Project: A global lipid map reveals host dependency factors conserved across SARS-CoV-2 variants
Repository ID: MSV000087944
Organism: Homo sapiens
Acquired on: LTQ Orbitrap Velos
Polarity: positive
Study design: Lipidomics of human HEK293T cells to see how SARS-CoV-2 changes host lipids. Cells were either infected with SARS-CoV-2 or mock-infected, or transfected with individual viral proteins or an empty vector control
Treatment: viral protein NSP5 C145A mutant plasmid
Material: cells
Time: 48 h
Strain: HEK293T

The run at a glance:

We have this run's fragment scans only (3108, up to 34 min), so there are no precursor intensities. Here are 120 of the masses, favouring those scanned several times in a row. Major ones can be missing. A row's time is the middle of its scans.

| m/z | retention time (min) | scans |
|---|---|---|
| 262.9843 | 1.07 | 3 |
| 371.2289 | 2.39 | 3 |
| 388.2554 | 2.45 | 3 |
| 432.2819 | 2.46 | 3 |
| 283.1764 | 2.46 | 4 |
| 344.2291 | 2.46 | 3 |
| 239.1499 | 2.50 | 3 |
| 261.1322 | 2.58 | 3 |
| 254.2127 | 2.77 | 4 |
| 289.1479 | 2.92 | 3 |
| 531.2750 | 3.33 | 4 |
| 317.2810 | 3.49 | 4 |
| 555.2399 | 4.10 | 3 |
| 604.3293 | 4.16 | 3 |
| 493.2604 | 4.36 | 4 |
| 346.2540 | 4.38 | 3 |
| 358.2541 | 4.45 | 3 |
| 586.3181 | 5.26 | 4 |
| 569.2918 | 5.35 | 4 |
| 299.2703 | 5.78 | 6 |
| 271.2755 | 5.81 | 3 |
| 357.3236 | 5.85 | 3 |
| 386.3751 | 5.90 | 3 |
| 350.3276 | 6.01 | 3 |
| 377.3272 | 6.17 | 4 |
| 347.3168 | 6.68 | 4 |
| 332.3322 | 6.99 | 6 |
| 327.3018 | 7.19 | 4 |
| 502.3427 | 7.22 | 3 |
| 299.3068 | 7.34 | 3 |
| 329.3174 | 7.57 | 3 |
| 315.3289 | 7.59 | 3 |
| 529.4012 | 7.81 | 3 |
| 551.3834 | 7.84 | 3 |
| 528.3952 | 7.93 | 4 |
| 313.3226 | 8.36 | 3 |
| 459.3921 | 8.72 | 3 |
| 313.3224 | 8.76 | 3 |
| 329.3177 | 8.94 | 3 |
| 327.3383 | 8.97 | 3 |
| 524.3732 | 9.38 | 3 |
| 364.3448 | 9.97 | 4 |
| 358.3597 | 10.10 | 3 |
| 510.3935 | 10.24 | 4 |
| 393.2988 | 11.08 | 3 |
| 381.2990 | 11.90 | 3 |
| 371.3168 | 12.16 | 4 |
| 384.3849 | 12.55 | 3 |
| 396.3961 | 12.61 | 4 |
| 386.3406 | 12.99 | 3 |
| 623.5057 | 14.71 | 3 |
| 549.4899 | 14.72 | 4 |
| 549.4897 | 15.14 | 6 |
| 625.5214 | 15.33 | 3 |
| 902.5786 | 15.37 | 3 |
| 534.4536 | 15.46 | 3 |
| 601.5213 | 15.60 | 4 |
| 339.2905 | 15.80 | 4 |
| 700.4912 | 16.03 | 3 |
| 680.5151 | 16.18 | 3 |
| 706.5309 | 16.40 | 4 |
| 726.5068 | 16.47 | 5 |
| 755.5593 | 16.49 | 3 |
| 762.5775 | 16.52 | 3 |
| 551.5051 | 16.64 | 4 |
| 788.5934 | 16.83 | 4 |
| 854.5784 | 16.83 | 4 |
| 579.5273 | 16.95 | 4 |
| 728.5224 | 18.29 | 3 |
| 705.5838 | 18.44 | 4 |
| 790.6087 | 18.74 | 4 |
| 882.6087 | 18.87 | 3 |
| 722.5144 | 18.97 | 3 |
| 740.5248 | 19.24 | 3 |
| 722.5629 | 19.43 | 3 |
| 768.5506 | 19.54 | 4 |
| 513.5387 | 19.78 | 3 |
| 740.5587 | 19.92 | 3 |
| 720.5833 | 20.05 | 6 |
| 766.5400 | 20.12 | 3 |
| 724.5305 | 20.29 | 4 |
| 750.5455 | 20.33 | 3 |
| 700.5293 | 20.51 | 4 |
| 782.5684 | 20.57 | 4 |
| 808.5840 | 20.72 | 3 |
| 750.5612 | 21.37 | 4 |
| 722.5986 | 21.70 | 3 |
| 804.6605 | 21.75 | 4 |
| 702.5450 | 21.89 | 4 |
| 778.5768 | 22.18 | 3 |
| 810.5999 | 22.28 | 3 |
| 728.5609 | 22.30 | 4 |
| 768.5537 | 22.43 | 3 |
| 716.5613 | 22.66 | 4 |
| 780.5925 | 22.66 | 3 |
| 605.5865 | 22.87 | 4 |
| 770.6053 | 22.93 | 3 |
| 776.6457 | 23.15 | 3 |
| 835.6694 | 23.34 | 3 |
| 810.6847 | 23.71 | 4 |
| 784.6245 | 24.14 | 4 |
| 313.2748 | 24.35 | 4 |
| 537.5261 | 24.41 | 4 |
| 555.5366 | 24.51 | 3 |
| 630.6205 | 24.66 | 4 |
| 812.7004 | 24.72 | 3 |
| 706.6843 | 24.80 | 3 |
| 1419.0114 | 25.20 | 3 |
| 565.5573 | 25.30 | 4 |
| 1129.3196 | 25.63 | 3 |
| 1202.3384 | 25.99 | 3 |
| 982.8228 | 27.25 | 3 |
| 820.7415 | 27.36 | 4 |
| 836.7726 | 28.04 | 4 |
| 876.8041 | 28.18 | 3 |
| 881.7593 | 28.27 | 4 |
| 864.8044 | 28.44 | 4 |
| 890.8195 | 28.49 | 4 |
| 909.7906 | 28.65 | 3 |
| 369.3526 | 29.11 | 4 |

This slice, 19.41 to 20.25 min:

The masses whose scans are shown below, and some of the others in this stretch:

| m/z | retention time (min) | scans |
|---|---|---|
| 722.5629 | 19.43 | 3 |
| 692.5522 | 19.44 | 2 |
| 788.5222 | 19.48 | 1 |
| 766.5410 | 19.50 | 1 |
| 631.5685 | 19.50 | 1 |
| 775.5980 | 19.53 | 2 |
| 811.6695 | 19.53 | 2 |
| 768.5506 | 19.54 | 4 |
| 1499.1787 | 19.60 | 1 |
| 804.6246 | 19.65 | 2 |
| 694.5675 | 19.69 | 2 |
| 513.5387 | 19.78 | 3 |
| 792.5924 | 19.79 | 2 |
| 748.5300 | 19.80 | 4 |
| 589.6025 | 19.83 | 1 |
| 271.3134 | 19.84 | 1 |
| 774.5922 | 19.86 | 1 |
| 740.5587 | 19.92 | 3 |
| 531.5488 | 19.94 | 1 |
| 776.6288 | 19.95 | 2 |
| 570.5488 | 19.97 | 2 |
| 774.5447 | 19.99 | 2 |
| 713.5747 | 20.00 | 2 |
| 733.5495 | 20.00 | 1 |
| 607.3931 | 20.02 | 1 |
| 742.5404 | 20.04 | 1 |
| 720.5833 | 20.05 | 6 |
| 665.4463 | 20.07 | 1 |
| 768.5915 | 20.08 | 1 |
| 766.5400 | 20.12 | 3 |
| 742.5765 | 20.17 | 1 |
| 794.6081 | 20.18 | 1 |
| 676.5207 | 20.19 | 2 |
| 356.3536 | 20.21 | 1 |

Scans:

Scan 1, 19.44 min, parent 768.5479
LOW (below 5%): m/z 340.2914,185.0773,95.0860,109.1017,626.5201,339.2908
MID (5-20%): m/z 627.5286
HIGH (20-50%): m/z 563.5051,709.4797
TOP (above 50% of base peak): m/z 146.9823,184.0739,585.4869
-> Ion formula probably C43H77NO8P+. The selected precursor is its M+2 isotope peak.

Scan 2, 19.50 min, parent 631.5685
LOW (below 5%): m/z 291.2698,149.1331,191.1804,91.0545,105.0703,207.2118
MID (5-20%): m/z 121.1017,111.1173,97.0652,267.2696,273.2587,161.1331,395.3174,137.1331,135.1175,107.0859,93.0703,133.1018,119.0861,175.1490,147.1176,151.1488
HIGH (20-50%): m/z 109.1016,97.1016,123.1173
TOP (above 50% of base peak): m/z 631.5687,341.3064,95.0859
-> Ion C41H75O4+, likely [M+H-H2O]+ of C41H76O5; structure open.
Fragment ions:
  631.5687 C41H75O4+ precursor
  395.3174 C24H43O4+
  341.3064 C21H41O3+
  291.2698 C20H35O+
  273.2587 C20H33+
  267.2696 C18H35O+
  207.2118 C15H27+
  191.1804 C14H23+
  175.1490 C13H19+
  161.1331 C12H17+
  151.1488 C11H19+
  149.1331 C11H17+
  147.1176 C11H15+
  137.1331 C10H17+
  135.1175 C10H15+
  133.1018 C10H13+
  123.1173 C9H15+
  121.1017 C9H13+
  119.0861 C9H11+
  111.1173 C8H15+
  109.1016 C8H13+
  107.0859 C8H11+
  105.0703 C8H9+
  97.1016 C7H13+
  97.0652 C6H9O+
  95.0859 C7H11+
  93.0703 C7H9+
  91.0545 C7H7+

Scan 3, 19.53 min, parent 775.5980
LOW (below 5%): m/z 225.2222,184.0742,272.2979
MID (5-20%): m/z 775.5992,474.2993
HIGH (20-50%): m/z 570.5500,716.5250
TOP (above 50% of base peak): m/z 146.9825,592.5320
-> Ion formula probably C42H84N2O8P+. This scan alone may not settle the call.
Fragment ions:
  775.5992 C42H84N2O8P+ precursor
  716.5250 C39H75NO8P+ (C3H9N lost)
  592.5320 C37H70NO4+
  570.5500 C38H70N2O+•
  474.2993 C24H45NO6P+

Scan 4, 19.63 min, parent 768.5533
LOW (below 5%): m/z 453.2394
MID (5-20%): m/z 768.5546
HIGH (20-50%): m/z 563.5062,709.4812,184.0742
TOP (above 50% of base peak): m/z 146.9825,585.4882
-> Ion C41H80NNaO8P+, likely [M+Na]+ of C41H80NO8P; structure open. Class: Glycerophospholipids.
Fragment ions:
  768.5546 C41H80NNaO8P+ precursor
  709.4812 C38H71NaO8P+ (C3H9N lost)
  585.4882 C36H66NaO4+
  563.5062 C36H67O4+
  146.9825 C2H5NaO4P+

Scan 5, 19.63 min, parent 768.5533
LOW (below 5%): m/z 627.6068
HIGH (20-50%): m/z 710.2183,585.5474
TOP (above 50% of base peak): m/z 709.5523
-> Ion formula probably C41H80NNaO8P+. This scan alone may not settle the call.
Fragment ions:
  709.5523 C40H79NaO6P+ (CHNO2 lost)
  585.5474 C36H73O5+

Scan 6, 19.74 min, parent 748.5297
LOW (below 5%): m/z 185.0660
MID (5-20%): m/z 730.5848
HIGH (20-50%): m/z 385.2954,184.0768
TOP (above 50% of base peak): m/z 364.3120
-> Ion formula probably C43H75NO7P+.
Fragment ions:
  184.0768 C12H10NO+

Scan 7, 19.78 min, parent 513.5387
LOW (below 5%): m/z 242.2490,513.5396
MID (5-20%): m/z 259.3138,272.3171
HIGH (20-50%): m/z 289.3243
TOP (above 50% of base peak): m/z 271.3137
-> Reads as inorganic or metal-containing ion. This scan alone may not settle the call.

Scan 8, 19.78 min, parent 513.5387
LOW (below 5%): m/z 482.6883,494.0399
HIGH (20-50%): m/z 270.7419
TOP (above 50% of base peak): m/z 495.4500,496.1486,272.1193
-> Reads as inorganic or metal-containing ion. This scan alone may not settle the call.

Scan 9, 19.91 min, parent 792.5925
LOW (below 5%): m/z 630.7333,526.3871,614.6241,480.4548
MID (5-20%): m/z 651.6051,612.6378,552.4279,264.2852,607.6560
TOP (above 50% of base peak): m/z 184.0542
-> Ion formula probably C46H83NO7P+. This scan alone may not settle the call. Some main peaks are unassigned, so the spectrum may be mixed.

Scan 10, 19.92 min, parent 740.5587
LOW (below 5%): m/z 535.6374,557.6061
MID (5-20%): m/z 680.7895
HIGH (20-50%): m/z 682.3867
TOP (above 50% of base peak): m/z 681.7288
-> Ion formula probably C40H80NNaO7P+. This scan alone may not settle the call. Some main peaks are unassigned, so the spectrum may be mixed.

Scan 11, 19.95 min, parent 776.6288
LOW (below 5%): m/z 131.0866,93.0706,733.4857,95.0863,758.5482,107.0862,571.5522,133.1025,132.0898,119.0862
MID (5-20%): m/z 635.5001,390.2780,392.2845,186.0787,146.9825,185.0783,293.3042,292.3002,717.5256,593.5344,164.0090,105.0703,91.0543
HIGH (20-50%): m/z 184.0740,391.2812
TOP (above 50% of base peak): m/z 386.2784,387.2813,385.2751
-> Fragments with one fitting formula: 105.0703 C8H9+, 91.0543 C7H7+.

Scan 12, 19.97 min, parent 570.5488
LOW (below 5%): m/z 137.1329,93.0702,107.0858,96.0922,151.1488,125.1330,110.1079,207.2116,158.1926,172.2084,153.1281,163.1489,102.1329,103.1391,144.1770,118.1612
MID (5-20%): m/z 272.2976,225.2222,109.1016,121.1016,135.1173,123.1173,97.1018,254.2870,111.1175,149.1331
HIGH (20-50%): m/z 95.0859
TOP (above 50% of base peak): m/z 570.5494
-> Fragments with one fitting formula: 163.1489 C12H19+, 153.1281 C10H17O+, 151.1488 C11H19+, 149.1331 C11H17+, 137.1329 C10H17+, 135.1173 C10H15+, 125.1330 C9H17+, 123.1173 C9H15+, 121.1016 C9H13+, 111.1175 C8H15+, 109.1016 C8H13+, 107.0858 C8H11+, 97.1018 C7H13+, 95.0859 C7H11+, 93.0702 C7H9+.

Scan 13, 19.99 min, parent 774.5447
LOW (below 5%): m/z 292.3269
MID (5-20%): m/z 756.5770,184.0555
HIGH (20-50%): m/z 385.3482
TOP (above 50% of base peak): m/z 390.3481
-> Composition C45H77NO7P+; not identified further. This scan alone may not settle the call.

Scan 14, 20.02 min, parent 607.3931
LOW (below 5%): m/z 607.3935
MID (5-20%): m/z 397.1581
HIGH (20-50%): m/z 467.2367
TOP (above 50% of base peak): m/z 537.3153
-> Ion C38H56O4P+, likely [M+H]+ of C38H55O4P; structure open. Class: Organic phosphoric acids and derivatives.
Fragment ions:
  607.3935 C38H56O4P+ precursor
  537.3153 C33H46O4P+ (C5H10 lost)
  467.2367 C28H36O4P+
  397.1581 C23H26O4P+
Structure candidates for C38H55O4P [M+H]+, most likely first:
  CCC(C)(C)c1ccc(OP(=O)(Oc2ccccc2)Oc2ccc(C(C)(C)CC)cc2C(C)(C)CC)c(C(C)(C)CC)c1 (in silico): 0.10
  CCC(C)(C)c1ccc(OP(=O)(Oc2ccc(C(C)(C)CC)cc2)Oc2ccc(C(C)(C)CC)cc2C(C)(C)CC)cc1 (in silico): 0.06
  none of these: 0.84

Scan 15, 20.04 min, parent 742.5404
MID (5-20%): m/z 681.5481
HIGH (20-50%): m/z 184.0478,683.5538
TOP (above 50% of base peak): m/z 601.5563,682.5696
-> Ion formula probably C41H77NO8P+. This scan alone may not settle the call.

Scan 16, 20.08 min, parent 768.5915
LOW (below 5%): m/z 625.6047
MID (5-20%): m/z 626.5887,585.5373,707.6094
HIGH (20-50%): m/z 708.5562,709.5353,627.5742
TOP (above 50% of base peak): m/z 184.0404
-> Ion formula probably C44H83NO7P+. Class: Glycerophospholipids. This scan alone may not settle the call.
Fragment ions:
  627.5742 C42H75O3+
  626.5887 C42H76NO2+
  184.0404 C11H6NO2+

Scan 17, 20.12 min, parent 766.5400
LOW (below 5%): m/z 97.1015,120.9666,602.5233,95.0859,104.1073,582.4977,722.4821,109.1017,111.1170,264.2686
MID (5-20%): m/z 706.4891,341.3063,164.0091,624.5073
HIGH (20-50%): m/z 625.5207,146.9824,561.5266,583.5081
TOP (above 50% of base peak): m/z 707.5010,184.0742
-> Composition C43H77NO8P+; not identified further.

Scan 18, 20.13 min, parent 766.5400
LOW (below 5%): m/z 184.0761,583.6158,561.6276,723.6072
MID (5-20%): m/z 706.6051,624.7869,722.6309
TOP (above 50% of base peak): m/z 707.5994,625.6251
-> Ion formula probably C43H77NO8P+. Some main peaks are unassigned, so the spectrum may be mixed.

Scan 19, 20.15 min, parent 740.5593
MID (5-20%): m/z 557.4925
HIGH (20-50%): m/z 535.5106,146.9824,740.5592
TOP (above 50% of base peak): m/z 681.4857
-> Tentatively the lipid PC O-32:1 (C40H80NO7P, [M+Na]+).
Fragment ions:
  740.5592 C40H80NNaO7P+ precursor
  681.4857 C37H71NaO7P+ (C3H9N lost)
  557.4925 C35H66NaO3+
  535.5106 C35H67O3+
  146.9824 C2H5NaO4P+

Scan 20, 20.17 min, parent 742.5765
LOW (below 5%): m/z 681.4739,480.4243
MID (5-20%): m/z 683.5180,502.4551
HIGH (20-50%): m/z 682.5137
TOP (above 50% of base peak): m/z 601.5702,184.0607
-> Ion formula probably C42H81NO7P+. Class: Glycerophospholipids.
Fragment ions:
  601.5702 C37H78O3P+
  184.0607 C8H10NO4+

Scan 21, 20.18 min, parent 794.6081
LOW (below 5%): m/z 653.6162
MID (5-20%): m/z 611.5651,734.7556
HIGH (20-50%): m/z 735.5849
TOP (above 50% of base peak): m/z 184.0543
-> Ion formula probably C46H85NO7P+. This scan alone may not settle the call. Some main peaks are unassigned, so the spectrum may be mixed.

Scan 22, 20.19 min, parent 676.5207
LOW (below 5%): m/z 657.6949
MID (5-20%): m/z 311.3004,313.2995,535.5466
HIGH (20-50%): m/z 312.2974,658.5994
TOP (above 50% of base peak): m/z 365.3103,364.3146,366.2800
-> Ion formula probably C37H73NO7P+. The selected precursor is its M+2 isotope peak.

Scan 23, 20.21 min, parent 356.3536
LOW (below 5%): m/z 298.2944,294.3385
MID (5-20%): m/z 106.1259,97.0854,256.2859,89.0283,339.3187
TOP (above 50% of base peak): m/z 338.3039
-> Ion formula probably C22H46NO2+. Some main peaks are unassigned, so the spectrum may be mixed.

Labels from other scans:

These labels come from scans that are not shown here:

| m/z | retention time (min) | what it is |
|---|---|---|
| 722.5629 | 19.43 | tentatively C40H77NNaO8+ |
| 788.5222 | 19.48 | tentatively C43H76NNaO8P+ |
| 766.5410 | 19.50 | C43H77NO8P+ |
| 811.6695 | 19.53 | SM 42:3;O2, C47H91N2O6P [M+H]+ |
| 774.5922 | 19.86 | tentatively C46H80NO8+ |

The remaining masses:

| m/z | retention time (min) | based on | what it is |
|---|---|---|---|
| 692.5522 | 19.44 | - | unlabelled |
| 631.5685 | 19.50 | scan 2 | probably C41H76O5 [M+H-H2O]+ |
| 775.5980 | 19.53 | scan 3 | tentatively C42H84N2O8P+ |
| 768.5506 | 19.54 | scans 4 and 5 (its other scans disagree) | probably C41H80NO8P [M+Na]+ |
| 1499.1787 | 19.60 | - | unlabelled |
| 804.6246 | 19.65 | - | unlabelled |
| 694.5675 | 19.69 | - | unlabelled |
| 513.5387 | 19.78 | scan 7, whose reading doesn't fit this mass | unlabelled |
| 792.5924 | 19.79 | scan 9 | tentatively C46H83NO7P+ (the spectrum may be mixed) |
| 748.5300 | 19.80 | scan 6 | tentatively C43H75NO7P+ |
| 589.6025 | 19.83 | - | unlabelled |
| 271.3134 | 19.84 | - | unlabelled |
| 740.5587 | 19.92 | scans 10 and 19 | tentatively PC O-32:1, C40H80NO7P [M+Na]+ |
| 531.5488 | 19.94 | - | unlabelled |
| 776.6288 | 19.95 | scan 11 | unlabelled |
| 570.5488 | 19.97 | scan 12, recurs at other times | unlabelled (perhaps background, or a peak's tail) |
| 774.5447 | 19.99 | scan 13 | probably C45H77NO7P+ |
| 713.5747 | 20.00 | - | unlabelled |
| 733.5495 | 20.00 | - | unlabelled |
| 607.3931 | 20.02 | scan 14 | probably C38H55O4P [M+H]+ |
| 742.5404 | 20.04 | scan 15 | tentatively C41H77NO8P+ |
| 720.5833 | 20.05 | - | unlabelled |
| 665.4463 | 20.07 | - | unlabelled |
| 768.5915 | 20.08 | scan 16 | tentatively C44H83NO7P+ |
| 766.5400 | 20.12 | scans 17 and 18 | probably C43H77NO8P+ |
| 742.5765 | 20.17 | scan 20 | tentatively C42H81NO7P+ |
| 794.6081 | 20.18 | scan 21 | tentatively C46H85NO7P+ (the spectrum may be mixed) |
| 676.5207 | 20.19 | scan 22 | perhaps an isotope peak of C37H73NO7P+ |
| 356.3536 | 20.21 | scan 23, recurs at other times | tentatively C22H46NO2+ (the spectrum may be mixed) (perhaps background, or a peak's tail) |